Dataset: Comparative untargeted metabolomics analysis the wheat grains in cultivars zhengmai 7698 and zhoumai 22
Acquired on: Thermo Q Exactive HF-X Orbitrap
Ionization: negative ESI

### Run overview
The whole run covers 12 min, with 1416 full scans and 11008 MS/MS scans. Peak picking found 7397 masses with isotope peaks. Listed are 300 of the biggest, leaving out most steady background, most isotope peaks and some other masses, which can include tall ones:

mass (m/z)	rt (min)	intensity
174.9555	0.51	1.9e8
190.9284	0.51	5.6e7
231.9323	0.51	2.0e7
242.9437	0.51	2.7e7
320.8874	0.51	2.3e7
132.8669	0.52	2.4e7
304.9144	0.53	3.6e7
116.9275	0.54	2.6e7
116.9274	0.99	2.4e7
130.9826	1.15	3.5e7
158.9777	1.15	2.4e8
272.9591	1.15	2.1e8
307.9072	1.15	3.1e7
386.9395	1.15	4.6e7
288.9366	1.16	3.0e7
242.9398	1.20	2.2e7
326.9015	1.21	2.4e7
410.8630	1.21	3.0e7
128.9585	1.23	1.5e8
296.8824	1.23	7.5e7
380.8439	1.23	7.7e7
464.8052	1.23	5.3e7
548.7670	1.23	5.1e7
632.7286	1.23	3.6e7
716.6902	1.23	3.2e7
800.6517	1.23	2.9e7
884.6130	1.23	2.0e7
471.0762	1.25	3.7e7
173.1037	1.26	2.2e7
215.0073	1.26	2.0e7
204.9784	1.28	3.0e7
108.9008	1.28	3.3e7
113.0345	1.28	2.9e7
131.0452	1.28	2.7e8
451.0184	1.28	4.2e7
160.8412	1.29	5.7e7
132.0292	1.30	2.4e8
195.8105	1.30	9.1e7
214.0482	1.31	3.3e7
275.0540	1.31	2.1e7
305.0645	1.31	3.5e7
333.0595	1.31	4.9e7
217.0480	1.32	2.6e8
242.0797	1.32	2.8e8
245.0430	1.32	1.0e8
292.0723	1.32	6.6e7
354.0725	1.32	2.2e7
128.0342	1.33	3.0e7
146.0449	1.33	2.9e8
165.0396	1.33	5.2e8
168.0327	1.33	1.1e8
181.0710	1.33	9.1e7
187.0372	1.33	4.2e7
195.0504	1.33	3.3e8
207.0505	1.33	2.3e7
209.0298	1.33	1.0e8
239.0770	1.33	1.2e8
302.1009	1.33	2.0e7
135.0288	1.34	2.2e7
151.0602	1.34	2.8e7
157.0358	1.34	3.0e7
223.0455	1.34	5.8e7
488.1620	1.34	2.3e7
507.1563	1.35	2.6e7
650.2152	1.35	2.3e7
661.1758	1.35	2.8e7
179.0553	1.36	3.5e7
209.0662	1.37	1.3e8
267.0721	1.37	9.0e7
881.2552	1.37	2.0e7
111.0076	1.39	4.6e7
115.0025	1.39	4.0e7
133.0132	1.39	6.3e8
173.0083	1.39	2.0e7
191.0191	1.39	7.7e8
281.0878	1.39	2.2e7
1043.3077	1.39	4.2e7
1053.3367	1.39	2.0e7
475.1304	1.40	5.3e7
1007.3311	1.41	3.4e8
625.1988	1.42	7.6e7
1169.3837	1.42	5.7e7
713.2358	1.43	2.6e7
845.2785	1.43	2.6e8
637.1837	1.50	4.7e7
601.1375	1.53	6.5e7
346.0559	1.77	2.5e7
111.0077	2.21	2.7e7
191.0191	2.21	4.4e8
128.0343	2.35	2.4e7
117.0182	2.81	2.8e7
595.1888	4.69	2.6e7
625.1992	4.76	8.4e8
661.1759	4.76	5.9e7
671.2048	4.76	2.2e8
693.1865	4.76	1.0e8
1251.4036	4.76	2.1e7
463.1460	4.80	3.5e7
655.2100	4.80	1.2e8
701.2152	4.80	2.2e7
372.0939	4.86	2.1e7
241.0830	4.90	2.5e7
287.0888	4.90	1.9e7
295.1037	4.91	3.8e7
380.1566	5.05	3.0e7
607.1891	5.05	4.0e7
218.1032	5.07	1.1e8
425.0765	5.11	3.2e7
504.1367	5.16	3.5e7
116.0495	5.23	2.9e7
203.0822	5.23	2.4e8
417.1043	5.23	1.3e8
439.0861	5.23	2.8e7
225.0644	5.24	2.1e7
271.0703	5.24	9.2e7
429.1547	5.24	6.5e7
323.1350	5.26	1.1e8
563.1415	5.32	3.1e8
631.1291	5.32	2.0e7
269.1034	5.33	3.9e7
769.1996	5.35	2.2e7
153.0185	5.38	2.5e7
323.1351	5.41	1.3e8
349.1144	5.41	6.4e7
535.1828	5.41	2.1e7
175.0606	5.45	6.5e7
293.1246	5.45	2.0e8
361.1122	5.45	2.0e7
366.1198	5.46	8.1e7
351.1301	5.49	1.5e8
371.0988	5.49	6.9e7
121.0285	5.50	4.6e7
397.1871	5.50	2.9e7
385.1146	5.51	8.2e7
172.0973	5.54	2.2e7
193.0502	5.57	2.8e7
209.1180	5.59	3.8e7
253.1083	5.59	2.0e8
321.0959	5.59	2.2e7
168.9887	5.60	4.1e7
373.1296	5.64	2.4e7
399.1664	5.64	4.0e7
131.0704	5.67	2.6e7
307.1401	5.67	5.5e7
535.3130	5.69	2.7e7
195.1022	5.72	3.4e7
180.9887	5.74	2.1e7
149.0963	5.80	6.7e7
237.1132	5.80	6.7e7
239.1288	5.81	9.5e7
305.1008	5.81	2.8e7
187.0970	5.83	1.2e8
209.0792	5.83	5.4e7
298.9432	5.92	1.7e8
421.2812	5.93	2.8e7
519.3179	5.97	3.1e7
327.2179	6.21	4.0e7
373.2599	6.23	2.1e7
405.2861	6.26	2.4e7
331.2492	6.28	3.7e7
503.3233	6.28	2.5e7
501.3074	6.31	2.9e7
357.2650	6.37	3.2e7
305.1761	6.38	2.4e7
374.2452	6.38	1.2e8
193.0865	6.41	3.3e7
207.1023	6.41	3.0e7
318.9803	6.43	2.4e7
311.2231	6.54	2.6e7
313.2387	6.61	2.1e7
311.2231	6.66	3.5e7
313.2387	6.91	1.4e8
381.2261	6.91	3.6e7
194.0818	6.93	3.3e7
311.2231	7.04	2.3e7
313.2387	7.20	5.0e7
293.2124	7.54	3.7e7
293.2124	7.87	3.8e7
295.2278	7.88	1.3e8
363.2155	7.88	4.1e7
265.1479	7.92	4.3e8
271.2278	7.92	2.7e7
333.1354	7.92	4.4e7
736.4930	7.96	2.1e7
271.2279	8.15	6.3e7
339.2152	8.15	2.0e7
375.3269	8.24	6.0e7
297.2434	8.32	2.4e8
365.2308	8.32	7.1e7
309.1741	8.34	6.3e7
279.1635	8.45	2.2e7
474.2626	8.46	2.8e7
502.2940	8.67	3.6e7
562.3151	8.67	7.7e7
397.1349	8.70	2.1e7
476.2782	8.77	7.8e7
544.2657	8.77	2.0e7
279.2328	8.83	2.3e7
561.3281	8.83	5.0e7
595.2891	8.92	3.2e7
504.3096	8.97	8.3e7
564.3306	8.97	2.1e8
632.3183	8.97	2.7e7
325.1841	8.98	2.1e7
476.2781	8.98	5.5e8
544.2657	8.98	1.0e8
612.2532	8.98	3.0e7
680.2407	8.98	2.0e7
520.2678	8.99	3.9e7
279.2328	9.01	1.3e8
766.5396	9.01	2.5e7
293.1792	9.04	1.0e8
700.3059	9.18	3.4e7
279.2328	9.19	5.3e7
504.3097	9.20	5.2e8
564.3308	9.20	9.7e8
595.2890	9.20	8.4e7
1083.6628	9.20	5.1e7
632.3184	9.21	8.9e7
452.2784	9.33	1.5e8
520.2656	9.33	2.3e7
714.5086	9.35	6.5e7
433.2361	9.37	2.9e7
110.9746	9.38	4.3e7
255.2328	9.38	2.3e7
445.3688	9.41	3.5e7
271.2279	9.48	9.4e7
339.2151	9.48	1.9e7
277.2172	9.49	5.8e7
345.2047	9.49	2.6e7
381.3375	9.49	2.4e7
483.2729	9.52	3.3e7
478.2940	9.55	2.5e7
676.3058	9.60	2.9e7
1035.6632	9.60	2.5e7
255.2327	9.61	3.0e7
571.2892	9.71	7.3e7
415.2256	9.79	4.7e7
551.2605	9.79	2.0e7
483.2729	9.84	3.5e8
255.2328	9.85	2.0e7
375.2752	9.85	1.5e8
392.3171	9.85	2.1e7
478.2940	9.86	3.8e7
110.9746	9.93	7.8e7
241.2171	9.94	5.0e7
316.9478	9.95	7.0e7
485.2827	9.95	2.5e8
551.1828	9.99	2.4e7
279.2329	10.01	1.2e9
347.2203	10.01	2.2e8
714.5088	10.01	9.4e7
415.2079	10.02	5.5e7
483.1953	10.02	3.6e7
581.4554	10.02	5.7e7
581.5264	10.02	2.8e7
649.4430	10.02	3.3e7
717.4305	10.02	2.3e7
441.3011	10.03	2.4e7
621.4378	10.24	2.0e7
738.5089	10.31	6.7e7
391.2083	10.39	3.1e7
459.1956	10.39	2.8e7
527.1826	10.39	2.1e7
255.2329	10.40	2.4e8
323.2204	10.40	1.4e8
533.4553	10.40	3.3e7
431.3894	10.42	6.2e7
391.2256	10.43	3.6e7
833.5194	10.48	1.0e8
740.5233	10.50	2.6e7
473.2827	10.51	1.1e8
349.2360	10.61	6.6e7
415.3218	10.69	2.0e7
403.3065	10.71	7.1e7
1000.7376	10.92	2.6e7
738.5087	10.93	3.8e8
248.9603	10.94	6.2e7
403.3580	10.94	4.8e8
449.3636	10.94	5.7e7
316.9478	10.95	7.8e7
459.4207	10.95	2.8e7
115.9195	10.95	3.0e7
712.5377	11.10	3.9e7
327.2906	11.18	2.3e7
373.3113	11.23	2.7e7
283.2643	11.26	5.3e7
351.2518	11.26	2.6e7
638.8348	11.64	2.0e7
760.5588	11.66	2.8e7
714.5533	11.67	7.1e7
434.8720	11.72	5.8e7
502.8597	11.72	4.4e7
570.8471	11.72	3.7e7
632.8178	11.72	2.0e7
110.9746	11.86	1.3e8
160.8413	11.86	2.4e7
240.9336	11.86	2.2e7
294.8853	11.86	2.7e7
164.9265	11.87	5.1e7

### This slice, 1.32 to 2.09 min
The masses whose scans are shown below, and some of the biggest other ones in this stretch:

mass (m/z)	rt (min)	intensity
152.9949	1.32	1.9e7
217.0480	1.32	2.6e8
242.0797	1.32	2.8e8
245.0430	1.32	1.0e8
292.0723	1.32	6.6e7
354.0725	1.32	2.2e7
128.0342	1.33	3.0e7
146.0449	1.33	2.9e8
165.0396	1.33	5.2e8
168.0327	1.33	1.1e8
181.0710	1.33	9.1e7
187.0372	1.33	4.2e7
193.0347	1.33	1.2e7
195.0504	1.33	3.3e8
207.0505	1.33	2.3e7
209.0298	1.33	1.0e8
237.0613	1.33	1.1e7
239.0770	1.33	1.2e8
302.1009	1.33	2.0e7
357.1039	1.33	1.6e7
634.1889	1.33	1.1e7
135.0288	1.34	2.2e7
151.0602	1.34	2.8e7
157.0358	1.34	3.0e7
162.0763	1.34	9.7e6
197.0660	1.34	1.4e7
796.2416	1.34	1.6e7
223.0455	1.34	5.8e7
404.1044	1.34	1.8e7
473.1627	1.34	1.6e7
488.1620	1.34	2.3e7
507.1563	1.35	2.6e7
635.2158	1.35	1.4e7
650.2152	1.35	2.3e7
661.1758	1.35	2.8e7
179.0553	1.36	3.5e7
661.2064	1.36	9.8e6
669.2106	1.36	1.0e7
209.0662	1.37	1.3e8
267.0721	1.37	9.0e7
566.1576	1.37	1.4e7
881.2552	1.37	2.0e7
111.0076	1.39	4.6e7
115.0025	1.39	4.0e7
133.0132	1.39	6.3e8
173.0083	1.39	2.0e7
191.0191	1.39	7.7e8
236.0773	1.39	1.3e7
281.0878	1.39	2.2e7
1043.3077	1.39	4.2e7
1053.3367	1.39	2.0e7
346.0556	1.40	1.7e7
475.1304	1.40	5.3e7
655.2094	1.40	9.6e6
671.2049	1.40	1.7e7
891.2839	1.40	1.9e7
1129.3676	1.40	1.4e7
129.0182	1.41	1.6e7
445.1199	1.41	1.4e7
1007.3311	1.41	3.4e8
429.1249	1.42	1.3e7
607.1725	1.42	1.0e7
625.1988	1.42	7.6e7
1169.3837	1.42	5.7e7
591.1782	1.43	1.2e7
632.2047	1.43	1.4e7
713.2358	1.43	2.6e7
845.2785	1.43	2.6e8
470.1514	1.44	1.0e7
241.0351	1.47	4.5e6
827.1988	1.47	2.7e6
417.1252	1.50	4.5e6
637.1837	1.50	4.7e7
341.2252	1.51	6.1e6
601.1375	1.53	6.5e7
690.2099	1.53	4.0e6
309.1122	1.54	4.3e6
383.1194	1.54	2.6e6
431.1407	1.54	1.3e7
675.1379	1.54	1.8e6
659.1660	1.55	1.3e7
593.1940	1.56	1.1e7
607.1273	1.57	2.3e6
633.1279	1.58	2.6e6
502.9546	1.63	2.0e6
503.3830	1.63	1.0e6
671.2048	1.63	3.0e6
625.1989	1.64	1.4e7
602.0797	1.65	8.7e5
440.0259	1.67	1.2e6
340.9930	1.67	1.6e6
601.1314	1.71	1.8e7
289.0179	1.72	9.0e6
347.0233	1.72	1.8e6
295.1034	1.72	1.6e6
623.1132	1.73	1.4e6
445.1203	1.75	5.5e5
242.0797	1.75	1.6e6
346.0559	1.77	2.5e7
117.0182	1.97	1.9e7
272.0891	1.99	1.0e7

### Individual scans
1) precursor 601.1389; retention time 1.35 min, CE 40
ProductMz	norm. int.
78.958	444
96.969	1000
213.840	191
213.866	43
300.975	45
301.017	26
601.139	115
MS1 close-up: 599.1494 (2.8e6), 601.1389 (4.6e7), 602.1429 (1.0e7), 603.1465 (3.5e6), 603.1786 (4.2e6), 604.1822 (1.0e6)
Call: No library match. Ranked ion formulas (unconfirmed): C19H30N4O16P- 0.12.

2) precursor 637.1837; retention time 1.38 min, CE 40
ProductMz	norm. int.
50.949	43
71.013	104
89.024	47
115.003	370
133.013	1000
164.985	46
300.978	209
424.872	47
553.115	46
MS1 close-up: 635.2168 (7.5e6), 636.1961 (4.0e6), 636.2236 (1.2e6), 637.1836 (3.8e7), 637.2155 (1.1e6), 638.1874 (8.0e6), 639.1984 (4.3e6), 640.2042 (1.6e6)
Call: Ion formula probably C22H37O21-. This ion alone may not settle the call. Confidence 0.83.
Peak assignments: 71.013 C3H3O2-; 89.024 C3H5O3-; 115.003 C4H3O4-; 133.013 C4H5O5-

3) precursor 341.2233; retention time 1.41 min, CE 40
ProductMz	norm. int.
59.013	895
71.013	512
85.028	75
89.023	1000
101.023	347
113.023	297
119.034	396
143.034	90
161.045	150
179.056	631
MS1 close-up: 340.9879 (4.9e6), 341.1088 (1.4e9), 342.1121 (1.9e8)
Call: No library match. Formula: undetermined. The spectrum may be mixed.

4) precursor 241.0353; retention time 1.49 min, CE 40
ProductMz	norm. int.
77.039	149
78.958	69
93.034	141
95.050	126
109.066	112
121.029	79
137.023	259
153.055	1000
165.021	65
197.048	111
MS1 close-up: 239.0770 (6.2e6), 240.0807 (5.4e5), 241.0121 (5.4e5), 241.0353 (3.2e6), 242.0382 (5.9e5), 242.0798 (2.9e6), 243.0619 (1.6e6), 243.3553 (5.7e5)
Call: Ion formula probably C10H9O7-. Confidence 0.63.
Peak assignments: 77.039 C6H5-; 93.034 C6H5O-; 95.050 C6H7O-; 109.066 C7H9O-; 121.029 C7H5O2-; 137.023 C7H5O3-; 153.055 C8H9O3- (loss of C2O4)

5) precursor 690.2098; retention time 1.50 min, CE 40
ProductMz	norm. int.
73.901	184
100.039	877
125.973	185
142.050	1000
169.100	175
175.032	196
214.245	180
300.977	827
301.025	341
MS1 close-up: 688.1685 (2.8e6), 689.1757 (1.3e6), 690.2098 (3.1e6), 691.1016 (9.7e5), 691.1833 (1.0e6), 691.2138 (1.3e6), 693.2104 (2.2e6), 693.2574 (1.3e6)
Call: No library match. Formula: undetermined.

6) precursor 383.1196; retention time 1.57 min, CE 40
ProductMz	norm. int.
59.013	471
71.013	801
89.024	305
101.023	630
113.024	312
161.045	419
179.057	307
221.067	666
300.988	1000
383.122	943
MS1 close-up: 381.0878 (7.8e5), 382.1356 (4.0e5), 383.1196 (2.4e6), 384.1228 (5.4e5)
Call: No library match. Formula: undetermined. Losses from the precursor: C12H20O10 to 59.013.

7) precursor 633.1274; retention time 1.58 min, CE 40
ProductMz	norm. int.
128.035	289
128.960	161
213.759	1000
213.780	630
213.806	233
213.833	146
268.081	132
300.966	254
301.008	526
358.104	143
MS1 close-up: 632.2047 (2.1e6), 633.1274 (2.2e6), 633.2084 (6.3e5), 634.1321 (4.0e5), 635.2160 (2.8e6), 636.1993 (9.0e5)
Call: Likely inorganic or metal-containing ion. Confidence 0.65.

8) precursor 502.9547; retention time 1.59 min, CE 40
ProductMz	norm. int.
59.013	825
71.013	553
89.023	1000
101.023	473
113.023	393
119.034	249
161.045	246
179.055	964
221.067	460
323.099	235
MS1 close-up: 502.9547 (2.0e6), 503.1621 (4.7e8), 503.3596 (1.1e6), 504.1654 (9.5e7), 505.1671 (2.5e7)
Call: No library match. Formula: undetermined. The spectrum may be mixed.

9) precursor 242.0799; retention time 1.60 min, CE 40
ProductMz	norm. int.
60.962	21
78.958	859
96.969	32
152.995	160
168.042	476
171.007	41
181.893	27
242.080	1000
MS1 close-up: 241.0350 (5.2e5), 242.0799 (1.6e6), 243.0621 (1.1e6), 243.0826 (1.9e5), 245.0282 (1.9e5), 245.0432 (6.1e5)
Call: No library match. Ranked ion formulas (unconfirmed): C7H17NO6P- 0.90. Top candidate: [M-H]- of C7H18NO6P. Under C7H17NO6P-: assigned product ions: 168.042 C4H11NO4P-, 152.995 C3H6O5P-, 78.958 O3P-.

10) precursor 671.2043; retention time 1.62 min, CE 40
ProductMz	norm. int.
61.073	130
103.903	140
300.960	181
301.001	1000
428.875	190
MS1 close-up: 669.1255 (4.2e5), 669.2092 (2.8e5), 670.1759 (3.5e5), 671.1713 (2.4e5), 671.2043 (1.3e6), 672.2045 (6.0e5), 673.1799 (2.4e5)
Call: The ion is C26H39O20-. This ion alone may not settle the call.

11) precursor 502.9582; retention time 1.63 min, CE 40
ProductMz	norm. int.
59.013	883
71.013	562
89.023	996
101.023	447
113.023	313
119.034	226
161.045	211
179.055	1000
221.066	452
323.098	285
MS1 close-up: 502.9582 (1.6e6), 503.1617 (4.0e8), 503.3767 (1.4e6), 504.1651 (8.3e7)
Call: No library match. Formula: undetermined. The spectrum may be mixed.

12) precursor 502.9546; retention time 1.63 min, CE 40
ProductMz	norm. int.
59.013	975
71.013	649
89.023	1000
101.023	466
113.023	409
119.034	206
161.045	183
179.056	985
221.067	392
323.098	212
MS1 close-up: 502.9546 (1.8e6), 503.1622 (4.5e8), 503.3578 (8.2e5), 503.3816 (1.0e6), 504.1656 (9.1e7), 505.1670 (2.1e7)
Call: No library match. Formula: undetermined. The spectrum may be mixed.

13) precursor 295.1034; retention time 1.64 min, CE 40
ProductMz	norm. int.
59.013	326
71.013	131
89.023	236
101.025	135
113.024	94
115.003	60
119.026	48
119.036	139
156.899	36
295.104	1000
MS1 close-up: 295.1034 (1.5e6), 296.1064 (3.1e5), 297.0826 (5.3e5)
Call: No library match. Formula: undetermined.

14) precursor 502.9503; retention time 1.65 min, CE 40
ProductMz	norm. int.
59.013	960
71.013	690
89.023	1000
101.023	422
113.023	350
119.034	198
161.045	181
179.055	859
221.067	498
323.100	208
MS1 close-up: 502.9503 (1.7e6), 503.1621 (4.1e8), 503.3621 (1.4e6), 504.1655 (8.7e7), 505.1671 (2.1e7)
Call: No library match. Ranked ion formulas (unconfirmed): C10H9N4O16P2- 0.15. The spectrum may be mixed.

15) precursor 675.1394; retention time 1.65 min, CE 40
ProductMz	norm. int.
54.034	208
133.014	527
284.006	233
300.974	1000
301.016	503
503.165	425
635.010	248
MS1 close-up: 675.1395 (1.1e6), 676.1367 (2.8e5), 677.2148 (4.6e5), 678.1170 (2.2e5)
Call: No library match. Ranked ion formulas (unconfirmed): C21H32N4O19P- 0.18.

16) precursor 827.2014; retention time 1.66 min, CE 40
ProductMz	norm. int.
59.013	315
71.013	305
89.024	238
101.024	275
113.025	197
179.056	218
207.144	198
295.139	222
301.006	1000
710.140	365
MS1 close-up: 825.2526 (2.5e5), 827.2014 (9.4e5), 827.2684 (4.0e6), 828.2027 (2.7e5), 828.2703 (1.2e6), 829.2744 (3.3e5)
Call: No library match. Formula: undetermined. The spectrum may be mixed.

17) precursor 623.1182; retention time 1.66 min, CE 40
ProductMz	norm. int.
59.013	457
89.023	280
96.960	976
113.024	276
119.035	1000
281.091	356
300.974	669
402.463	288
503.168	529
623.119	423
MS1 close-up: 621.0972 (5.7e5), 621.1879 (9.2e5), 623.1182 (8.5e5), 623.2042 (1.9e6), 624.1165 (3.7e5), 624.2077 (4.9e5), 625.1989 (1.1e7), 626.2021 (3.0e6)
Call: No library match. Formula: undetermined. The spectrum may be mixed.

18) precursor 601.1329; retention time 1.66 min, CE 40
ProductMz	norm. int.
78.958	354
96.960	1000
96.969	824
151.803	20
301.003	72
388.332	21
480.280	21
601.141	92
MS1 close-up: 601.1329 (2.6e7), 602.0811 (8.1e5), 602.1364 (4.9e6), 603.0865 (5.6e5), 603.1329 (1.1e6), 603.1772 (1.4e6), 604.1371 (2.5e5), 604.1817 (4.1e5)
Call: Likely inorganic or metal-containing ion. Confidence 0.80.

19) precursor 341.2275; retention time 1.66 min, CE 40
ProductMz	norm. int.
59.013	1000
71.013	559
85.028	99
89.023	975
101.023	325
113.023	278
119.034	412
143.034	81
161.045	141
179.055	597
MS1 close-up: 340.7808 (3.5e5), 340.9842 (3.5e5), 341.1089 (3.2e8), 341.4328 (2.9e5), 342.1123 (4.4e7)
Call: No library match. Formula: undetermined. The spectrum may be mixed.

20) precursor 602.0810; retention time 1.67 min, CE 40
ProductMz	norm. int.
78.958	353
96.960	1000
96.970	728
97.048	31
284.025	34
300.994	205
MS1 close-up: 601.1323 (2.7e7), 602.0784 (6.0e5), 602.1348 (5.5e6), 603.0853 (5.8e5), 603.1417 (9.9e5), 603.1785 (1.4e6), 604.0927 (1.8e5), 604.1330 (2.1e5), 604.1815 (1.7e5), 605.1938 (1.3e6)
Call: Likely inorganic or metal-containing ion. Confidence 0.80. The spectrum may be mixed.

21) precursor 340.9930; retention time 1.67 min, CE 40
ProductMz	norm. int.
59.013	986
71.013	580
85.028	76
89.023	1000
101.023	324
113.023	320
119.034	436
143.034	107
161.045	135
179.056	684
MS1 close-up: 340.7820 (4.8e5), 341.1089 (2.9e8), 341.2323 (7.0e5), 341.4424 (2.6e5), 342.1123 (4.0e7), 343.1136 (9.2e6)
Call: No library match. Formula: undetermined. The spectrum may be mixed.

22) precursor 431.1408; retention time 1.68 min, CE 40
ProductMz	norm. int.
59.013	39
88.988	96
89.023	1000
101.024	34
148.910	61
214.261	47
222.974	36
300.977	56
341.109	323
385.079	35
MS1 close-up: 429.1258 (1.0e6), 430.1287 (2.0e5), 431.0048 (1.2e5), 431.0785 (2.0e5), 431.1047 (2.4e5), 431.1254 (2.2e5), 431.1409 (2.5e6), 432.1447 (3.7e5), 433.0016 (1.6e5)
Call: Ion formula probably C15H27O14-. This ion alone may not settle the call. Confidence 0.68.
Peak assignments: 88.988 C2HO4-; 89.023 C3H5O3-

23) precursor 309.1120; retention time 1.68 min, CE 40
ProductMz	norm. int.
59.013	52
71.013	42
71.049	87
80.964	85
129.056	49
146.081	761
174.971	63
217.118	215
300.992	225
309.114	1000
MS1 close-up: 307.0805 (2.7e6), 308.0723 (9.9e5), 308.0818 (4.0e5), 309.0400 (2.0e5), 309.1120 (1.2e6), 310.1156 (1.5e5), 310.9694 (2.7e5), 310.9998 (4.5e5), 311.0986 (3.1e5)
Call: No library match. Ranked ion formulas (unconfirmed): C11H21N2O6S- 0.30.

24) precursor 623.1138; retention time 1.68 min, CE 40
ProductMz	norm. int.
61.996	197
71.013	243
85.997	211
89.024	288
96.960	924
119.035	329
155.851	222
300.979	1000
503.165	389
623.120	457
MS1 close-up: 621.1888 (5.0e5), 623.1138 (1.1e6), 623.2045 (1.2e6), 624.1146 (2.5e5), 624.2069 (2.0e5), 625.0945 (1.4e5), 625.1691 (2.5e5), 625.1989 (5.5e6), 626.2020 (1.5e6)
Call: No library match. Formula: undetermined. The spectrum may be mixed.

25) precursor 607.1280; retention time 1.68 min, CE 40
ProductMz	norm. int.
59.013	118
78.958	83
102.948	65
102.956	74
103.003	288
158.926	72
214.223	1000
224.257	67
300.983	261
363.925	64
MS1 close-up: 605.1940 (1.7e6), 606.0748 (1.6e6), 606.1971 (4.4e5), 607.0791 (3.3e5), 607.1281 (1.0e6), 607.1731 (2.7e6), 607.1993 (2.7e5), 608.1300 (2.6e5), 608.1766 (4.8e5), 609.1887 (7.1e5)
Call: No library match. Formula: undetermined. The spectrum may be mixed.

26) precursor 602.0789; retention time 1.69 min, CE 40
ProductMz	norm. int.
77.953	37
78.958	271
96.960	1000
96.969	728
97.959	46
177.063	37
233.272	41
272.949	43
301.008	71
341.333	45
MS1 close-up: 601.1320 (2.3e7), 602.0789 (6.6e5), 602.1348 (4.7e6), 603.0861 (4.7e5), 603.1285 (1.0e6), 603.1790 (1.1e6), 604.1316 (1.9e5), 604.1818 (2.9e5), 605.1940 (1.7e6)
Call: Likely inorganic or metal-containing ion. Confidence 0.80. The spectrum may be mixed.

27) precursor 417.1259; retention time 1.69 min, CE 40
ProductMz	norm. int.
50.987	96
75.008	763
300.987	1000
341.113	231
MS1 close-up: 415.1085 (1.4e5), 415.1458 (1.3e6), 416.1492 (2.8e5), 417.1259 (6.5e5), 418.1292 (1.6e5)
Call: Ion formula probably C14H25O14-. A better scan would help confirm this. Some main peaks are unassigned, so the spectrum may be mixed.

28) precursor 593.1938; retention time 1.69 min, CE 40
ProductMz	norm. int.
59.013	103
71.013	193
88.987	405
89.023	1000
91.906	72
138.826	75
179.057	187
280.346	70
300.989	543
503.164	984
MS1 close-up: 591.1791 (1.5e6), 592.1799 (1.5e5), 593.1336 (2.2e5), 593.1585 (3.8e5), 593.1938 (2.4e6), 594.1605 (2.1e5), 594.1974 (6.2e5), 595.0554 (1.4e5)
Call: Ion formula probably C21H37O19-. Confidence 0.77.
Peak assignments: 59.013 C2H3O2-; 71.013 C3H3O2-; 88.987 C2HO4-; 89.023 C3H5O3-

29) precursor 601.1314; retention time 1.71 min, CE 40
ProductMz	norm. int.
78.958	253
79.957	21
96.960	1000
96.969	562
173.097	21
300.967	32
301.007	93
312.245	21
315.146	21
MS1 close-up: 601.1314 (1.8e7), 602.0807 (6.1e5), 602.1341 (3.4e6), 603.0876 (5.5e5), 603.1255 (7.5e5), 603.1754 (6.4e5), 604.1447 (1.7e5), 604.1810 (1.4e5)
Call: Likely inorganic or metal-containing ion. Confidence 0.80.

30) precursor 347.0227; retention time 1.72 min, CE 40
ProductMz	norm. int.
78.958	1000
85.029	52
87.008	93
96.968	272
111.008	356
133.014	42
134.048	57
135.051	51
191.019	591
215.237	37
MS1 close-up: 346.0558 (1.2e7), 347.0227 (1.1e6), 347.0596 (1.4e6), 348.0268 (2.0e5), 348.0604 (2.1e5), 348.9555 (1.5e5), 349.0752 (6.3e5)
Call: Likely magnesium adduct ion: MgC8H16O11Cl-. Confidence 0.50. The spectrum may be mixed.

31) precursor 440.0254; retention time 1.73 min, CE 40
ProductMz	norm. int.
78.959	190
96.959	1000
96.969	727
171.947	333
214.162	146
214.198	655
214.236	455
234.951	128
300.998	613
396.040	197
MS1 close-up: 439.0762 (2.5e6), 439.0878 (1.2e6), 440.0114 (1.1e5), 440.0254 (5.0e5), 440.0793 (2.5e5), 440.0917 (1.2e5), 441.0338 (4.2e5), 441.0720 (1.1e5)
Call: Likely inorganic or metal-containing ion. A better scan would help confirm this. Confidence 0.78.

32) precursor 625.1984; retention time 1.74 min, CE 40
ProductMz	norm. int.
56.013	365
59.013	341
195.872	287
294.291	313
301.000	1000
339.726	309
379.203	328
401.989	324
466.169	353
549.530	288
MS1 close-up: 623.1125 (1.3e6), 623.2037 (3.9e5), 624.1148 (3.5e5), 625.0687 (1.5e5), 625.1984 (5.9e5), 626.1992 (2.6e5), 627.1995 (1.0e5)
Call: The ion is C25H37O18-. A better scan would help confirm this. Some main peaks are unassigned, so the spectrum may be mixed.

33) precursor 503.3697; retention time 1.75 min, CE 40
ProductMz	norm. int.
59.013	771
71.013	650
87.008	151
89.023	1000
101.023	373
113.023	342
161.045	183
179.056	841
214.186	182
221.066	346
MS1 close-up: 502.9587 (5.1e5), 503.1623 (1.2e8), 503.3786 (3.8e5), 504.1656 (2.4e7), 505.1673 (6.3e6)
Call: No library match. Formula: undetermined.

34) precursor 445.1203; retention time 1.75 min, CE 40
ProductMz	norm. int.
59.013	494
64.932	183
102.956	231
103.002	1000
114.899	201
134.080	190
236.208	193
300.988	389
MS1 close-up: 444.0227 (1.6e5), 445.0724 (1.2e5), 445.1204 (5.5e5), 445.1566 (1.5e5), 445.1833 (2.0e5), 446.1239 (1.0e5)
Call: Ion formula probably C15H25O15-. A better scan would help confirm this. Confidence 0.85.
Peak assignments: 59.013 C2H3O2-; 103.002 C3H3O4-

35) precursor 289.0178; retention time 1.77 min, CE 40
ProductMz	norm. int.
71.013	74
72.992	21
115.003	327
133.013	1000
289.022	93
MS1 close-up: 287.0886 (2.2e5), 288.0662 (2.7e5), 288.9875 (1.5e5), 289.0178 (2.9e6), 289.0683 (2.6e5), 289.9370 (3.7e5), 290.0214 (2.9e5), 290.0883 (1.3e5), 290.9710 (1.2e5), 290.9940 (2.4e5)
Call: Ion formula probably C10H9O10-. Confidence 0.56.
Peak assignments: 71.013 C3H3O2-; 115.003 C4H3O4-; 133.013 C4H5O5-
Possible structures for C10H10O10 [M-H]- (probability): O=CCC1(O)CC(=O)OC(C(=O)O)CC(=O)OOC1=O: 10%; 1,4,7,10,13-pentaoxacyclopentadecane-2,5,8,11,14-pentone, O=C1COC(=O)COC(=O)COC(=O)COC(=O)CO1: 4%; not listed: 86%

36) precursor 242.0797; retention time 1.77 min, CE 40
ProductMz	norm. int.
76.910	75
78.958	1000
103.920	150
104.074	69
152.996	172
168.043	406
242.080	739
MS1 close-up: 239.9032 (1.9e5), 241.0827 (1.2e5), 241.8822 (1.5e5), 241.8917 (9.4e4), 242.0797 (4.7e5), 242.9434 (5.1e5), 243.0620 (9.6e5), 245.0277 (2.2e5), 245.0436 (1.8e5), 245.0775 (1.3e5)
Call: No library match. Ranked ion formulas (unconfirmed): C7H17NO6P- 0.42.

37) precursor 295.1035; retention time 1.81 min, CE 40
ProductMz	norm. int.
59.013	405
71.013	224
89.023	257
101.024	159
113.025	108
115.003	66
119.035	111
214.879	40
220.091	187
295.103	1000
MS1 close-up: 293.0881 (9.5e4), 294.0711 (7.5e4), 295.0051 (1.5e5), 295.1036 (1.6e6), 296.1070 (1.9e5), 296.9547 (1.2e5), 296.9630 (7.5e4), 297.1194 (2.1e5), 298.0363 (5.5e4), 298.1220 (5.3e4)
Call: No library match. Ranked ion formulas (unconfirmed): C11H19O9- 0.81. Top candidate: [M-H]- of C11H20O9. Under C11H19O9-: fragments: 115.003 C4H3O4-, 101.024 C4H5O3-, 89.023 C3H5O3-, 71.013 C3H3O2-, 59.013 C2H3O2-.

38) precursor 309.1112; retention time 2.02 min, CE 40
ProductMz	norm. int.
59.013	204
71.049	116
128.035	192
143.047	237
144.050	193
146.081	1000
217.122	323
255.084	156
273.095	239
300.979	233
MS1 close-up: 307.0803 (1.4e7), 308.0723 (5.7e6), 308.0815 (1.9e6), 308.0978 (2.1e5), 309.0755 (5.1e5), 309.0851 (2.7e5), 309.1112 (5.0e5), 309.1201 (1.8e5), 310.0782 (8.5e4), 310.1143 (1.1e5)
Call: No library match. Formula: undetermined. The spectrum may be mixed.

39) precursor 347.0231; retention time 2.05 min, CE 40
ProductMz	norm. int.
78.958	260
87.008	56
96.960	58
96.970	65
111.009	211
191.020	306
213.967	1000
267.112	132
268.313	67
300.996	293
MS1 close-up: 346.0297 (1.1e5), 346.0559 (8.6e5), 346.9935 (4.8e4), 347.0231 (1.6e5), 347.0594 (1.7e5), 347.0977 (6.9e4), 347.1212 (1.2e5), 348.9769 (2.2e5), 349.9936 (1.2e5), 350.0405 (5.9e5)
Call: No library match. Formula: undetermined. The spectrum may be mixed.

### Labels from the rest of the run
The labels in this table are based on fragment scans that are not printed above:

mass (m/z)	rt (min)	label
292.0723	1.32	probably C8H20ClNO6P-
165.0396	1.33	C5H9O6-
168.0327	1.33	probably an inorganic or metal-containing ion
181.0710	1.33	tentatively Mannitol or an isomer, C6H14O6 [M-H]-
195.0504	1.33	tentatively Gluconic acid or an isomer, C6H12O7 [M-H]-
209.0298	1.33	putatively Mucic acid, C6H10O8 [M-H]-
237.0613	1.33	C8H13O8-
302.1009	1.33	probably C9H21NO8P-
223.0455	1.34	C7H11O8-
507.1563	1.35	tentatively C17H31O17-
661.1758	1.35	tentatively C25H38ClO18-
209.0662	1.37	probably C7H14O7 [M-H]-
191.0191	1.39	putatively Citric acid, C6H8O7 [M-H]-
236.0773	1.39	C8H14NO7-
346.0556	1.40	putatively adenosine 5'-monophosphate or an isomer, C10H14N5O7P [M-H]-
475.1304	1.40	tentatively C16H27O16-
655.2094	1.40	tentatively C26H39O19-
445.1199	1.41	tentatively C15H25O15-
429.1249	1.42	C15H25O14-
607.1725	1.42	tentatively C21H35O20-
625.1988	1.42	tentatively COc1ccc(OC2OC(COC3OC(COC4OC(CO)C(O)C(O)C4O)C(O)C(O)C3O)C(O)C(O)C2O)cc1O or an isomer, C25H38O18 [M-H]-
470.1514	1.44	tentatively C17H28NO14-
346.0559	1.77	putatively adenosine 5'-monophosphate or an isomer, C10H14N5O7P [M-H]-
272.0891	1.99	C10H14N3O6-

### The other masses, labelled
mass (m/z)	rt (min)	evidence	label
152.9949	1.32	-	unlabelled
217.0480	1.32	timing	probably [M+Cl]- of the molecule that gives 181.0710 (tentatively Mannitol or an isomer)
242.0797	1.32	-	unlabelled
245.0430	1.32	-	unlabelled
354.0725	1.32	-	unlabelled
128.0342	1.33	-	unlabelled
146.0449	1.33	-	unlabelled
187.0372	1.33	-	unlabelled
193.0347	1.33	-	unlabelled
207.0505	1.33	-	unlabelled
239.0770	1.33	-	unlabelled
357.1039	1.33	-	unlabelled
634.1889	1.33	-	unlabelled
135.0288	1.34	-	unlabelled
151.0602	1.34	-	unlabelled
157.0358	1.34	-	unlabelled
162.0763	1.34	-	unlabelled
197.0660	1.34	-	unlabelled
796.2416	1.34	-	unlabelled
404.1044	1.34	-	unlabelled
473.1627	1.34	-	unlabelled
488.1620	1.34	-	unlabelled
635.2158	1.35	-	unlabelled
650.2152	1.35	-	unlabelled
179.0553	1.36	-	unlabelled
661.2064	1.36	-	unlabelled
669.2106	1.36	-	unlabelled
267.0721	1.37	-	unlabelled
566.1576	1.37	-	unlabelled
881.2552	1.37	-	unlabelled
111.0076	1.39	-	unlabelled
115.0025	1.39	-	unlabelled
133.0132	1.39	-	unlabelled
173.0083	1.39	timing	probably [M-H-H2O]- of the molecule that gives 191.0191 (putatively Citric acid)
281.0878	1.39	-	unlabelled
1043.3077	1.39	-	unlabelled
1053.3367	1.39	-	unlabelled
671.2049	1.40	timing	probably [M+HCOO]- of the molecule that gives 625.1988 (C25H38O18)
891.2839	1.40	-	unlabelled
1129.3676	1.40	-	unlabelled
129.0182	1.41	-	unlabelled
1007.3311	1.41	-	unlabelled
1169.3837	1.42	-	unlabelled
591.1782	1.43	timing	probably [M-H]- of the molecule that gives 637.1837 (tentatively C21H36O19)
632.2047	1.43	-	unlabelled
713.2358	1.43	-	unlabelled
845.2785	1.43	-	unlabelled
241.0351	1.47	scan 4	tentatively C10H9O7-
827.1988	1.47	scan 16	unlabelled
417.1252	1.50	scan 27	tentatively C14H25O14- (the spectrum may be mixed)
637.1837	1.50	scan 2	tentatively C22H37O21-, which with 591.1782 and 659.1660 fits [M+HCOO]- of C21H36O19
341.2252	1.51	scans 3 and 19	unlabelled
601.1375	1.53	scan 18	probably an inorganic or metal-containing ion
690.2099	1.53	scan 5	unlabelled
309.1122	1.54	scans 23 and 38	unlabelled
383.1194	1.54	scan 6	unlabelled
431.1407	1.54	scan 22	tentatively C15H27O14-
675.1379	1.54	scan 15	unlabelled
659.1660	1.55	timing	probably [M-H+HCOONa]- of the molecule that gives 637.1837 (tentatively C21H36O19)
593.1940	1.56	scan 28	tentatively C21H37O19-
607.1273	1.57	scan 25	unlabelled
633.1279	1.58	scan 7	probably an inorganic or metal-containing ion
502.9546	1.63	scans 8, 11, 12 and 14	unlabelled
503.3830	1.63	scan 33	unlabelled
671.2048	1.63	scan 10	probably C26H39O20-
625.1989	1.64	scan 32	probably C25H37O18- (the spectrum may be mixed)
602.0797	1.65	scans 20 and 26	probably an inorganic or metal-containing ion
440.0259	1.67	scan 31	probably an inorganic or metal-containing ion
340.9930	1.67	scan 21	unlabelled
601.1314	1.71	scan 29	probably an inorganic or metal-containing ion
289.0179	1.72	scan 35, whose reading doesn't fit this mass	unlabelled
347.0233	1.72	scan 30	probably a magnesium adduct ion
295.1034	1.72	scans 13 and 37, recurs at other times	unlabelled (perhaps background, or a peak's tail)
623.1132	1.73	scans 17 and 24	unlabelled
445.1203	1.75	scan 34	tentatively C15H25O15-
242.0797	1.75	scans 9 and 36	unlabelled
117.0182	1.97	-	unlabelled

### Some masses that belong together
- At 1.33 min, 2 masses probably come from one molecule, tentatively Mannitol or an isomer (C6H14O6): 181.0710 [M-H]- and 217.0480 [M+Cl]-.
- At 1.39 min, 2 masses probably come from one molecule, putatively Citric acid (C6H8O7): 191.0191 [M-H]- and 173.0083 [M-H-H2O]-.
- At 1.42 min, 2 masses probably come from one molecule, tentatively COc1ccc(OC2OC(COC3OC(COC4OC(CO)C(O)C(O)C4O)C(O)C(O)C3O)C(O)C(O)C2O)cc1O or an isomer (C25H38O18): 625.1988 [M-H]- and 671.2049 [M+HCOO]-.
- At 1.50 min, 3 masses probably come from one molecule, C21H36O19: 637.1837 [M+HCOO]-, 591.1782 [M-H]- and 659.1660 [M-H+HCOONa]-.